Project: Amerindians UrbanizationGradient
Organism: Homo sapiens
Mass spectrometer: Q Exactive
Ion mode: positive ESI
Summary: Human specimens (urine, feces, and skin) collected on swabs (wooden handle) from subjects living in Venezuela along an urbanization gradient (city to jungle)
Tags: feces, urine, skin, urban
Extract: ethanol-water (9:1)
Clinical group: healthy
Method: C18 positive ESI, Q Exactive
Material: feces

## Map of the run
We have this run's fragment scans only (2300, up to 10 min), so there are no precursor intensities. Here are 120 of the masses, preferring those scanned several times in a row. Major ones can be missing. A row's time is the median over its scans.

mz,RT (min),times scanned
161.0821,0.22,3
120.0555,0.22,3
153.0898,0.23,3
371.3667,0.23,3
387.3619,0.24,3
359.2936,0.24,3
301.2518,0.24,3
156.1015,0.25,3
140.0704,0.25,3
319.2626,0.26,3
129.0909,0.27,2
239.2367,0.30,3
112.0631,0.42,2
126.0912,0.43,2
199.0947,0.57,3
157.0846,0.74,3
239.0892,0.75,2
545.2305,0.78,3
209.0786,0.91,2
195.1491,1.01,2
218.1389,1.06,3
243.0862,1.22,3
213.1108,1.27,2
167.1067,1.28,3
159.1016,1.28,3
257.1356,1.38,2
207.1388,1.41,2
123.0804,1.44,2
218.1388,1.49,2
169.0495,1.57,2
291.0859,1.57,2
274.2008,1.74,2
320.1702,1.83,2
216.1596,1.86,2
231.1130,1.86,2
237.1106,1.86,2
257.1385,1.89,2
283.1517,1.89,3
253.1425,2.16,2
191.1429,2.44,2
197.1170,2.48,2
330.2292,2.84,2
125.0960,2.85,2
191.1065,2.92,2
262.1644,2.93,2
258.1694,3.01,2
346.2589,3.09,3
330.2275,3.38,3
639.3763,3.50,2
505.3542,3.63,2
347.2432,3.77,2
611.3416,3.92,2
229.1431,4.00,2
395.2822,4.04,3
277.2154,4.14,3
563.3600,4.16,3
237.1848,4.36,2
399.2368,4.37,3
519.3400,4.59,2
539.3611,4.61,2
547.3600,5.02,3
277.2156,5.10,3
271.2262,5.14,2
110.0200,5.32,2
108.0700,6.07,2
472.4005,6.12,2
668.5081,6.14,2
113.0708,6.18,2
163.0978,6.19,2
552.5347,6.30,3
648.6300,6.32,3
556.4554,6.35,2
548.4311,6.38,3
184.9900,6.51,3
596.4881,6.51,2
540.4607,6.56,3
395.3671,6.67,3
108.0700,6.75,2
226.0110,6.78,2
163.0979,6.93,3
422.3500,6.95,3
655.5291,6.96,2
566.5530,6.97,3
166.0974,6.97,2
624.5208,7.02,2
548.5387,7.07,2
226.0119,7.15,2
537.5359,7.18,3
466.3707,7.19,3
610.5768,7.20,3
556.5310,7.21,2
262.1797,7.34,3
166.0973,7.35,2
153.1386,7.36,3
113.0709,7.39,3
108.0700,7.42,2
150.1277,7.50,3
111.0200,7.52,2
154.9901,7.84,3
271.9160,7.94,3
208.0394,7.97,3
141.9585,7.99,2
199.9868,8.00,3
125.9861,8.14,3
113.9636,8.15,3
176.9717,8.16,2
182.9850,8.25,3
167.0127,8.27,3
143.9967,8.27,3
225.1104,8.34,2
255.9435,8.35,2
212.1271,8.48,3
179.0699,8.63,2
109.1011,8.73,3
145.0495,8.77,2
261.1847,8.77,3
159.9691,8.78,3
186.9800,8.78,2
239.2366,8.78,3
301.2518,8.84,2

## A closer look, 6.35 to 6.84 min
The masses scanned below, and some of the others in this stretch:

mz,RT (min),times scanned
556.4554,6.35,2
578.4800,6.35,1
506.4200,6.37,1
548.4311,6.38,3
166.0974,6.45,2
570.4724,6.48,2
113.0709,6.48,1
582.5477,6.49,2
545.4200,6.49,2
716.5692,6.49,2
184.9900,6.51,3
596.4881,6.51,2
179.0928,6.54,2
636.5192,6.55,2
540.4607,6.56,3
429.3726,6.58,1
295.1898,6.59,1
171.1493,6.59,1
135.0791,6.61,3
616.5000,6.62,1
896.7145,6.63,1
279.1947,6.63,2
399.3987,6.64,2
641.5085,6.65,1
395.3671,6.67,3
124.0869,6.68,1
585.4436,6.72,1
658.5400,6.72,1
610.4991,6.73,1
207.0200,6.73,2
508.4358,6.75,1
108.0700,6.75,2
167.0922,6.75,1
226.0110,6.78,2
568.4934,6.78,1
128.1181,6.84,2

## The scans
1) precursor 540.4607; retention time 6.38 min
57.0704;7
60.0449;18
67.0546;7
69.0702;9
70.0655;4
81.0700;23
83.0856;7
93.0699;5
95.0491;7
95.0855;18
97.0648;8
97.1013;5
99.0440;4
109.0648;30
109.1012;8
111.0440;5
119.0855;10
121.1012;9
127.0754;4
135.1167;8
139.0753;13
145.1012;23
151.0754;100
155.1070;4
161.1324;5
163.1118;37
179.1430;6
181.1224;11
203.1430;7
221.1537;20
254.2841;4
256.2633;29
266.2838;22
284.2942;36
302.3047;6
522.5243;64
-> Ion formula probably C32H62NO5+. Another ion of the same compound would help confirm this. (p = 0.78).
Peaks: 302.3047 = C18H40NO2+ | 284.2942 = C18H38NO+ | 266.2838 = C18H36N+ | 256.2633 = C16H34NO+ | 221.1537 = C14H21O2+ | 203.1430 = C14H19O+ | 181.1224 = C11H17O2+ | 179.1430 = C12H19O+ | 163.1118 = C11H15O+ | 161.1324 = C12H17+ | 151.0754 = C9H11O2+ | 145.1012 = C11H13+ | 139.0753 = C8H11O2+ | 135.1167 = C10H15+ | 119.0855 = C9H11+ | 111.0440 = C6H7O2+ | 109.1012 = C8H13+ | 109.0648 = C7H9O+ | 99.0440 = C5H7O2+ | 97.1013 = C7H13+ | 97.0648 = C6H9O+ | 95.0855 = C7H11+ | 95.0491 = C6H7O+ | 93.0699 = C7H9+ | 83.0856 = C6H11+ | 81.0700 = C6H9+ | 69.0702 = C5H9+ | 67.0546 = C5H7+ | 57.0704 = C4H9+

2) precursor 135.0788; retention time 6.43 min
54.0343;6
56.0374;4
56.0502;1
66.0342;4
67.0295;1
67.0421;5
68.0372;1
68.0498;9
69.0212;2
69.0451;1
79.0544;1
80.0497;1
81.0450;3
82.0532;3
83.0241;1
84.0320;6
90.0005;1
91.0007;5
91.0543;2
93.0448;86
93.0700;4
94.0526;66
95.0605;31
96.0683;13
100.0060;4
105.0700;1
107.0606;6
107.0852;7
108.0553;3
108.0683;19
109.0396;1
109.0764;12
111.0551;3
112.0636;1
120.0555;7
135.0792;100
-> Neutral losses: HCN to 108.0683. Low-mass fragments fit 107.0852 C8H11+, 107.0606 C6H7N2+, 95.0605 C5H7N2+, 93.0448 C5H5N2+, 68.0498 C4H6N+. No confident formula. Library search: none.

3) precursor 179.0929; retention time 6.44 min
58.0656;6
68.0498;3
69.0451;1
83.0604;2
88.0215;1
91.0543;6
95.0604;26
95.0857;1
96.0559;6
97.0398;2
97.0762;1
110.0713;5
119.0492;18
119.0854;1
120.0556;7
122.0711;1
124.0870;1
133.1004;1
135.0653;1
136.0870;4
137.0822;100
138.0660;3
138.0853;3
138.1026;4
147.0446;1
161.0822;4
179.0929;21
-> The ion is C8H11N4O+. (p = 0.99).
Peaks: 179.0929 = C8H11N4O+ precursor | 161.0822 = C8H9N4+ (loss of H2O) | 137.0822 = C6H9N4+ (loss of C2H2O) | 120.0556 = C6H6N3+ (loss of C2H5NO) | 110.0713 = C5H8N3+ (loss of C3H3NO) | 96.0559 = C4H6N3+ (loss of C4H5NO) | 95.0604 = C5H7N2+ (loss of C3H4N2O) | 58.0656 = C3H8N+ (loss of C5H3N3O)

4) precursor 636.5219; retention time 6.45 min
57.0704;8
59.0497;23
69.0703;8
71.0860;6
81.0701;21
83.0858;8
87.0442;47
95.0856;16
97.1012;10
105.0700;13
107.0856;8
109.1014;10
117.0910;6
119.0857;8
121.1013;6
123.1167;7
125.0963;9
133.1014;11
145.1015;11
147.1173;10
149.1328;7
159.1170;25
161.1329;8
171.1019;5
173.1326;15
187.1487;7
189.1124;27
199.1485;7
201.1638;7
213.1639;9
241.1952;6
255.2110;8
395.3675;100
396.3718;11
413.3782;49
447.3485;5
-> Ion formula probably C38H70NO6+. (p = 0.81).
Peaks: 447.3485 = C28H47O4+ (loss of C10H23NO2) | 413.3782 = C29H49O+ | 255.2110 = C19H27+ | 241.1952 = C18H25+ | 213.1639 = C16H21+ | 201.1638 = C15H21+ | 199.1485 = C15H19+ | 189.1124 = C9H17O4+ | 187.1487 = C14H19+ | 173.1326 = C13H17+ | 171.1019 = C9H15O3+ | 161.1329 = C12H17+ | 159.1170 = C12H15+ | 149.1328 = C11H17+ | 147.1173 = C11H15+ | 145.1015 = C11H13+ | 123.1167 = C9H15+ | 119.0857 = C9H11+ | 117.0910 = C6H13O2+ | 109.1014 = C8H13+ | 107.0856 = C8H11+ | 105.0700 = C8H9+ | 97.1012 = C7H13+ | 95.0856 = C7H11+ | 87.0442 = C4H7O2+ | 83.0858 = C6H11+ | 81.0701 = C6H9+ | 71.0860 = C5H11+ | 69.0703 = C5H9+ | 59.0497 = C3H7O+ | 57.0704 = C4H9+

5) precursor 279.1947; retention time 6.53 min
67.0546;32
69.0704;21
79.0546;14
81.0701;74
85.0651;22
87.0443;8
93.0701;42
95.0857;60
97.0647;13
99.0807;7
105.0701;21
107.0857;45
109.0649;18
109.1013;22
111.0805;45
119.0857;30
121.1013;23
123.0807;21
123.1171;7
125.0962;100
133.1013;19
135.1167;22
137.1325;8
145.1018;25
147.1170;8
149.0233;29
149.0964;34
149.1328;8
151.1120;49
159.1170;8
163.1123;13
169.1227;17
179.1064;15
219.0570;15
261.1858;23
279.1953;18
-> The ion is C17H27O3+. (p = 1.00).
Peaks: 279.1953 = C17H27O3+ precursor | 261.1858 = C17H25O2+ (loss of H2O) | 179.1064 = C11H15O2+ (loss of C6H12O) | 169.1227 = C10H17O2+ (loss of C7H10O) | 163.1123 = C11H15O+ (loss of C6H12O2) | 159.1170 = C12H15+ (loss of C5H12O3) | 151.1120 = C10H15O+ (loss of C7H12O2) | 149.1328 = C11H17+ (loss of C6H10O3) | 149.0964 = C10H13O+ (loss of C7H14O2) | 147.1170 = C11H15+ (loss of C6H12O3) | 145.1018 = C11H13+ (loss of C6H14O3) | 137.1325 = C10H17+ (loss of C7H10O3) | 135.1167 = C10H15+ (loss of C7H12O3) | 123.1171 = C9H15+ (loss of C8H12O3) | 119.0857 = C9H11+ (loss of C8H16O3) | 111.0805 = C7H11O+ (loss of C10H16O2) | 109.1013 = C8H13+ (loss of C9H14O3) | 109.0649 = C7H9O+ (loss of C10H18O2) | 107.0857 = C8H11+ (loss of C9H16O3) | 105.0701 = C8H9+ (loss of C9H18O3) | 99.0807 = C6H11O+ (loss of C11H16O2) | 97.0647 = C6H9O+ (loss of C11H18O2) | 95.0857 = C7H11+ (loss of C10H16O3) | 93.0701 = C7H9+ (loss of C10H18O3) | 87.0443 = C4H7O2+ (loss of C13H20O) | 85.0651 = C5H9O+ (loss of C12H18O2) | 81.0701 = C6H9+ (loss of C11H18O3) | 79.0546 = C6H7+ | 69.0704 = C5H9+ | 67.0546 = C5H7+

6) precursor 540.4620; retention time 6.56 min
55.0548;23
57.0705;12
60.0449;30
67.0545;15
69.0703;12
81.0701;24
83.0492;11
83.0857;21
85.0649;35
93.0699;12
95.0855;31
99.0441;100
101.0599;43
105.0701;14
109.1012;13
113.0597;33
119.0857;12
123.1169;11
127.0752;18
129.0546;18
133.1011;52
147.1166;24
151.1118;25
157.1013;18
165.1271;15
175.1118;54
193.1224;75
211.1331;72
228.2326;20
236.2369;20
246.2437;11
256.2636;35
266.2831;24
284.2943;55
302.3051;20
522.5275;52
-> Ion formula probably C32H62NO5+. (p = 0.58).
Peaks: 302.3051 = C18H40NO2+ | 284.2943 = C18H38NO+ | 266.2831 = C18H36N+ | 256.2636 = C16H34NO+ | 246.2437 = C14H32NO2+ | 236.2369 = C16H30N+ | 228.2326 = C14H30NO+ | 211.1331 = C12H19O3+ | 193.1224 = C12H17O2+ | 175.1118 = C12H15O+ | 165.1271 = C11H17O+ | 157.1013 = C12H13+ | 151.1118 = C10H15O+ | 147.1166 = C11H15+ | 129.0546 = C6H9O3+ | 127.0752 = C7H11O2+ | 123.1169 = C9H15+ | 119.0857 = C9H11+ | 113.0597 = C6H9O2+ | 109.1012 = C8H13+ | 105.0701 = C8H9+ | 101.0599 = C5H9O2+ | 99.0441 = C5H7O2+ | 95.0855 = C7H11+ | 93.0699 = C7H9+ | 85.0649 = C5H9O+ | 83.0857 = C6H11+ | 83.0492 = C5H7O+ | 81.0701 = C6H9+ | 69.0703 = C5H9+ | 67.0545 = C5H7+ | 57.0705 = C4H9+ | 55.0548 = C4H7+

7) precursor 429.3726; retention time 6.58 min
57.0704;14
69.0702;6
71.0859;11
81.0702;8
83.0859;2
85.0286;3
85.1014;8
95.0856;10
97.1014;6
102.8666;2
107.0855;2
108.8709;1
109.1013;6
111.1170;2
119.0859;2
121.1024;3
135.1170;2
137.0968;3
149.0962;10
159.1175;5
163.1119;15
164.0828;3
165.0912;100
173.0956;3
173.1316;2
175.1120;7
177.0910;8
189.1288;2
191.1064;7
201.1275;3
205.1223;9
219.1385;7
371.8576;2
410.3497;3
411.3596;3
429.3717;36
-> The ion is C29H49O2+. (p = 0.99). Likely class: Prenol lipids.
Peaks: 429.3717 = C29H49O2+ precursor | 219.1385 = C14H19O2+ | 205.1223 = C13H17O2+ | 191.1064 = C12H15O2+ | 177.0910 = C11H13O2+ | 175.1120 = C12H15O+ | 165.0912 = C10H13O2+ | 163.1119 = C11H15O+ | 159.1175 = C12H15+ | 149.0962 = C10H13O+ | 109.1013 = C8H13+ | 97.1014 = C7H13+ | 95.0856 = C7H11+ | 85.1014 = C6H13+ | 81.0702 = C6H9+ | 71.0859 = C5H11+ | 69.0702 = C5H9+ | 57.0704 = C4H9+
Chance of each structure: Cc1c(C)c2c(c(C)c1O)C=CC(C)(CCCC(C)CCCC(C)CCCC(C)C)O2 as [M+H]+ (12%) | Tocopherylquinone, CC1=C(C)C(=O)C(CCC(C)(O)CCCC(C)CCCC(C)CCCC(C)C)=C(C)C1=O as [M+H-H2O]+ (9%) | Cc1c(C)c2c(c(C)c1O)CCC(C)(CCCC(C)CCCC(C)CCCC(C)(C)O)O2 as [M+H-H2O]+ (4%) | 13-hydroxy-alpha-tocopherol, Cc1c(C)c2c(c(C)c1O)CCC(C)(CCCC(C)CCCC(C)CCCC(C)CO)O2 as [M+H-H2O]+ (3%) | not listed (72%)

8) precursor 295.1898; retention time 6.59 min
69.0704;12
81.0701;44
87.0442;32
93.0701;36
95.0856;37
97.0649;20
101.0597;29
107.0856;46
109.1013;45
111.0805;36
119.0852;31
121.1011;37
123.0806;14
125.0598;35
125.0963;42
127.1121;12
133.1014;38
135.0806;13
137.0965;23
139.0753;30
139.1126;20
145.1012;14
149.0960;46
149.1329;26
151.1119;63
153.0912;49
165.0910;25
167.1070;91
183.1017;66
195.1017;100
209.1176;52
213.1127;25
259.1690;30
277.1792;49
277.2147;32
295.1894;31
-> The ion is C17H27O4+. (p = 0.99).
Peaks: 295.1894 = C17H27O4+ precursor | 277.1792 = C17H25O3+ (loss of H2O) | 259.1690 = C17H23O2+ (loss of 2 H2O) | 213.1127 = C11H17O4+ (loss of C6H10) | 209.1176 = C12H17O3+ (loss of C5H10O) | 195.1017 = C11H15O3+ (loss of C6H12O) | 183.1017 = C10H15O3+ (loss of C7H12O) | 167.1070 = C10H15O2+ (loss of C7H12O2) | 165.0910 = C10H13O2+ (loss of C7H14O2) | 153.0912 = C9H13O2+ (loss of C8H14O2) | 151.1119 = C10H15O+ (loss of C7H12O3) | 149.1329 = C11H17+ (loss of C6H10O4) | 149.0960 = C10H13O+ (loss of C7H14O3) | 145.1012 = C11H13+ (loss of C6H14O4) | 139.1126 = C9H15O+ (loss of C8H12O3) | 139.0753 = C8H11O2+ (loss of C9H16O2) | 137.0965 = C9H13O+ (loss of C8H14O3) | 135.0806 = C9H11O+ (loss of C8H16O3) | 127.1121 = C8H15O+ (loss of C9H12O3) | 125.0598 = C7H9O2+ (loss of C10H18O2) | 119.0852 = C9H11+ (loss of C8H16O4) | 111.0805 = C7H11O+ (loss of C10H16O3) | 109.1013 = C8H13+ (loss of C9H14O4) | 107.0856 = C8H11+ (loss of C9H16O4) | 101.0597 = C5H9O2+ (loss of C12H18O2) | 97.0649 = C6H9O+ (loss of C11H18O3) | 95.0856 = C7H11+ | 93.0701 = C7H9+ | 87.0442 = C4H7O2+ | 81.0701 = C6H9+ | 69.0704 = C5H9+

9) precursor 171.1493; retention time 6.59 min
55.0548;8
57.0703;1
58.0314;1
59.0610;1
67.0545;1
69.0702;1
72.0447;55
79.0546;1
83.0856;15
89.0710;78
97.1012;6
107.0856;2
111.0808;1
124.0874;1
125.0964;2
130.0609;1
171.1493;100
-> C9H19N2O+; most likely C9H18N2O as [M+H]+. No structure assigned. (p = 0.89).
Peaks: 171.1493 = C9H19N2O+ precursor | 97.1012 = C7H13+ (loss of C2H6N2O) | 89.0710 = C3H9N2O+ (loss of C6H10) | 83.0856 = C6H11+ (loss of C3H8N2O) | 72.0447 = C3H6NO+ (loss of C6H13N) | 55.0548 = C4H7+ (loss of C5H12N2O)
Chance of each structure for C9H18N2O [M+H]+: 3-Cyclohexyl-1,1-dimethylurea, CN(C)C(=O)NC1CCCCC1 (28%) | not listed (72%)

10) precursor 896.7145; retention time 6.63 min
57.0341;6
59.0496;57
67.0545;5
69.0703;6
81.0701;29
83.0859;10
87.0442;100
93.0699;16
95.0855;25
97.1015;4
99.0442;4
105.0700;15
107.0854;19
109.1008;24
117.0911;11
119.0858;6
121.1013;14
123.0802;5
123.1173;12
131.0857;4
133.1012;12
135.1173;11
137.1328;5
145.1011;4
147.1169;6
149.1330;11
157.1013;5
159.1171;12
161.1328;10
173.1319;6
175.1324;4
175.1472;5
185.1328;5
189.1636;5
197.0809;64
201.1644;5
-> Ion formula probably C59H94NO5+. (p = 0.50).
Peaks: 201.1644 = C15H21+ | 197.0809 = C10H13O4+ | 189.1636 = C14H21+ | 185.1328 = C14H17+ | 175.1472 = C13H19+ | 173.1319 = C13H17+ | 161.1328 = C12H17+ | 159.1171 = C12H15+ | 157.1013 = C12H13+ | 149.1330 = C11H17+ | 147.1169 = C11H15+ | 145.1011 = C11H13+ | 137.1328 = C10H17+ | 135.1173 = C10H15+ | 123.1173 = C9H15+ | 119.0858 = C9H11+ | 117.0911 = C6H13O2+ | 109.1008 = C8H13+ | 107.0854 = C8H11+ | 105.0700 = C8H9+ | 99.0442 = C5H7O2+ | 97.1015 = C7H13+ | 95.0855 = C7H11+ | 93.0699 = C7H9+ | 87.0442 = C4H7O2+ | 83.0859 = C6H11+ | 81.0701 = C6H9+ | 69.0703 = C5H9+ | 67.0545 = C5H7+ | 59.0496 = C3H7O+ | 57.0341 = C3H5O+

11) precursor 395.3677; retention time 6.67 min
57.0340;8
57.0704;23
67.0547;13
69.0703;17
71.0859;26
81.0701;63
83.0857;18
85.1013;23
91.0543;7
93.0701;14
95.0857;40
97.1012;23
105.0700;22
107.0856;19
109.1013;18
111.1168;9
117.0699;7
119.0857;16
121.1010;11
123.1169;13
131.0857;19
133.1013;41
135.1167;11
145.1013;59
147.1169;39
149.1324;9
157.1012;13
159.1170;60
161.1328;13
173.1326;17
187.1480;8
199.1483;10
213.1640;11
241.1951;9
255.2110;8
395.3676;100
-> C29H47+; most likely C29H50O2 as [M+H-2H2O]+. No structure assigned. (p = 0.86). Likely class: Steroids and steroid derivatives.
Peaks: 395.3676 = C29H47+ precursor | 255.2110 = C19H27+ (loss of C10H20) | 241.1951 = C18H25+ (loss of C11H22) | 213.1640 = C16H21+ (loss of C13H26) | 199.1483 = C15H19+ (loss of C14H28) | 187.1480 = C14H19+ | 173.1326 = C13H17+ | 161.1328 = C12H17+ | 159.1170 = C12H15+ | 157.1012 = C12H13+ | 149.1324 = C11H17+ | 147.1169 = C11H15+ | 145.1013 = C11H13+ | 135.1167 = C10H15+ | 131.0857 = C10H11+ | 123.1169 = C9H15+ | 119.0857 = C9H11+ | 117.0699 = C9H9+ | 111.1168 = C8H15+ | 109.1013 = C8H13+ | 107.0856 = C8H11+ | 105.0700 = C8H9+ | 97.1012 = C7H13+ | 95.0857 = C7H11+ | 93.0701 = C7H9+ | 91.0543 = C7H7+ | 85.1013 = C6H13+ | 83.0857 = C6H11+ | 81.0701 = C6H9+ | 71.0859 = C5H11+ | 69.0703 = C5H9+ | 67.0547 = C5H7+ | 57.0704 = C4H9+

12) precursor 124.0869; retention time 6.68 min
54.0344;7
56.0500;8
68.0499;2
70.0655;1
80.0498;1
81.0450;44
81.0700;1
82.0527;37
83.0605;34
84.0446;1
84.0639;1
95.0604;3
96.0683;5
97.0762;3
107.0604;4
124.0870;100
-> The ion is C6H10N3+. (p = 1.00).
Peaks: 124.0870 = C6H10N3+ precursor | 107.0604 = C6H7N2+ (loss of NH3) | 97.0762 = C5H9N2+ (loss of HCN) | 95.0604 = C5H7N2+ (loss of CH3N) | 83.0605 = C4H7N2+ (loss of C2H3N) | 81.0450 = C4H5N2+ (loss of C2H5N) | 68.0499 = C4H6N+ (loss of C2H4N2) | 56.0500 = C3H6N+ (loss of C3H4N2) | 54.0344 = C3H4N+ (loss of C3H6N2)

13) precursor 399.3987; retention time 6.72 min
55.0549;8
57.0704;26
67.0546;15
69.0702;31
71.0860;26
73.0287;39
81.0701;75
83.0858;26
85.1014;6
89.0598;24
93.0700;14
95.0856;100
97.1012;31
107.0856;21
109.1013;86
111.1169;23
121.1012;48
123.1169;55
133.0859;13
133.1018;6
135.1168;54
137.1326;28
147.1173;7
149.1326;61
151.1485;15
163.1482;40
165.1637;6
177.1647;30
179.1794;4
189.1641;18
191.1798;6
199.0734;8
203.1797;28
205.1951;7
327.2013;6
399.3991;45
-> The ion is C29H51+. (p = 0.92). Likely class: Steroids and steroid derivatives.
Peaks: 399.3991 = C29H51+ precursor | 205.1951 = C15H25+ (loss of C14H26) | 203.1797 = C15H23+ (loss of C14H28) | 191.1798 = C14H23+ | 189.1641 = C14H21+ | 179.1794 = C13H23+ | 177.1647 = C13H21+ | 165.1637 = C12H21+ | 163.1482 = C12H19+ | 151.1485 = C11H19+ | 149.1326 = C11H17+ | 147.1173 = C11H15+ | 137.1326 = C10H17+ | 135.1168 = C10H15+ | 123.1169 = C9H15+ | 111.1169 = C8H15+ | 109.1013 = C8H13+ | 107.0856 = C8H11+ | 97.1012 = C7H13+ | 95.0856 = C7H11+ | 93.0700 = C7H9+ | 85.1014 = C6H13+ | 83.0858 = C6H11+ | 81.0701 = C6H9+ | 71.0860 = C5H11+ | 69.0702 = C5H9+ | 67.0546 = C5H7+ | 57.0704 = C4H9+ | 55.0549 = C4H7+

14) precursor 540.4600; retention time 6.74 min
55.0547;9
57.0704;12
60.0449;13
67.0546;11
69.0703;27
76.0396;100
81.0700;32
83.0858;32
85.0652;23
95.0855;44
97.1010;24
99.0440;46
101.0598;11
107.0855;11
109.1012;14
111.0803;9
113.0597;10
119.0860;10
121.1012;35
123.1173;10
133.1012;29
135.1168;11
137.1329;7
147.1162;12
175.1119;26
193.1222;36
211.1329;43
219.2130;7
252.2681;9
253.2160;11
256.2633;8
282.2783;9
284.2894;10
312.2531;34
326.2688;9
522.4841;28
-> C32H62NO5+; most likely C32H61NO5 as [M+H]+. No structure assigned. A better scan would help confirm this. (p = 0.74).
Peaks: 326.2688 = C19H36NO3+ | 312.2531 = C18H34NO3+ | 282.2783 = C18H36NO+ | 256.2633 = C16H34NO+ | 253.2160 = C16H29O2+ | 252.2681 = C17H34N+ | 211.1329 = C12H19O3+ | 193.1222 = C12H17O2+ | 175.1119 = C12H15O+ | 147.1162 = C11H15+ | 137.1329 = C10H17+ | 135.1168 = C10H15+ | 123.1173 = C9H15+ | 119.0860 = C9H11+ | 113.0597 = C6H9O2+ | 111.0803 = C7H11O+ | 109.1012 = C8H13+ | 107.0855 = C8H11+ | 101.0598 = C5H9O2+ | 99.0440 = C5H7O2+ | 97.1010 = C7H13+ | 95.0855 = C7H11+ | 85.0652 = C5H9O+ | 83.0858 = C6H11+ | 81.0700 = C6H9+ | 76.0396 = C2H6NO2+ | 69.0703 = C5H9+ | 67.0546 = C5H7+ | 60.0449 = C2H6NO+ | 57.0704 = C4H9+ | 55.0547 = C4H7+
Chance of each structure for C32H61NO5 [M+H]+: CC(C)CCCCCCCCCCCC(=O)OC(CCCCCCCCCC(C)C)CC(=O)NCC(=O)O (26%) | 2-(8-pentadecanoyloxypentadecanoylamino)acetic acid, CCCCCCCCCCCCCCC(=O)OC(CCCCCCC)CCCCCCC(=O)NCC(=O)O (5%) | CC(C)CCCCCCCCCCC(=O)OC(CCCCCCCCCCC(C)C)CC(=O)NCC(=O)O (3%) | not listed (66%)

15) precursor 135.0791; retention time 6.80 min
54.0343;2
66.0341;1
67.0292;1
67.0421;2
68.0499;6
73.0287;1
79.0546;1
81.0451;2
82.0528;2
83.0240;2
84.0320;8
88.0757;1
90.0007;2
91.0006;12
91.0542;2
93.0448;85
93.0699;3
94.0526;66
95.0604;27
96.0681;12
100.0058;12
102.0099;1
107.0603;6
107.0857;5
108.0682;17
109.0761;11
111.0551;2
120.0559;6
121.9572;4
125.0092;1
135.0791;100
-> Neutral losses: HCN to 108.0682. Low-mass fragments fit 107.0857 C8H11+, 107.0603 C6H7N2+, 95.0604 C5H7N2+, 93.0448 C5H5N2+, 68.0499 C4H6N+. No confident formula. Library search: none.

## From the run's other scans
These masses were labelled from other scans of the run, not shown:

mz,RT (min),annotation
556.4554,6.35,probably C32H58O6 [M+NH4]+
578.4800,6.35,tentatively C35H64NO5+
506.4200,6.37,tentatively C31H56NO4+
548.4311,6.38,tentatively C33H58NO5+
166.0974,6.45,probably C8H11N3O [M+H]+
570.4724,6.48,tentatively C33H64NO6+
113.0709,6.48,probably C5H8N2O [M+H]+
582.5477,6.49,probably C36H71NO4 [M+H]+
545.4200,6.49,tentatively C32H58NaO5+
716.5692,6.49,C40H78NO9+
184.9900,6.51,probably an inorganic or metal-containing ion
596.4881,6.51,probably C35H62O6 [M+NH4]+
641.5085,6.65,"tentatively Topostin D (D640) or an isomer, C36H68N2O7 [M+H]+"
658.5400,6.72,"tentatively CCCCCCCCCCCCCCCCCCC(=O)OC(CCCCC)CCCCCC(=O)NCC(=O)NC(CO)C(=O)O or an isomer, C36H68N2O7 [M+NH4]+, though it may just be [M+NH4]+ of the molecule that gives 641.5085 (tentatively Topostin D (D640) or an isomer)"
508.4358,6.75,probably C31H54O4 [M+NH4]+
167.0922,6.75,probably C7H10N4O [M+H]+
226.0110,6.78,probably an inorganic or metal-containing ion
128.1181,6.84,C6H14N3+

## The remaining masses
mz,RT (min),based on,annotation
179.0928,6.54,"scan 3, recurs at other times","C8H11N4O+ (perhaps background, or a peak's tail)"
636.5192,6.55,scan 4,tentatively C38H70NO6+
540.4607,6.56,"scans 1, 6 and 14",probably C32H61NO5 [M+H]+
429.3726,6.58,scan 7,C29H49O2+
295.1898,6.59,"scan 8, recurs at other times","C17H27O4+ (perhaps background, or a peak's tail)"
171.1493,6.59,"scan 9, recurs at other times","probably C9H18N2O [M+H]+ (perhaps background, or a peak's tail)"
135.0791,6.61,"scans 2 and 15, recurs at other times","unassigned (perhaps background, or a peak's tail)"
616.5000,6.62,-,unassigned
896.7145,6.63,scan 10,tentatively C59H94NO5+
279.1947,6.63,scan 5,C17H27O3+
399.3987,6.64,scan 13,C29H51+
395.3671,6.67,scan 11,probably C29H50O2 [M+H-2H2O]+
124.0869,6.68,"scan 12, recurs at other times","C6H10N3+ (perhaps background, or a peak's tail)"
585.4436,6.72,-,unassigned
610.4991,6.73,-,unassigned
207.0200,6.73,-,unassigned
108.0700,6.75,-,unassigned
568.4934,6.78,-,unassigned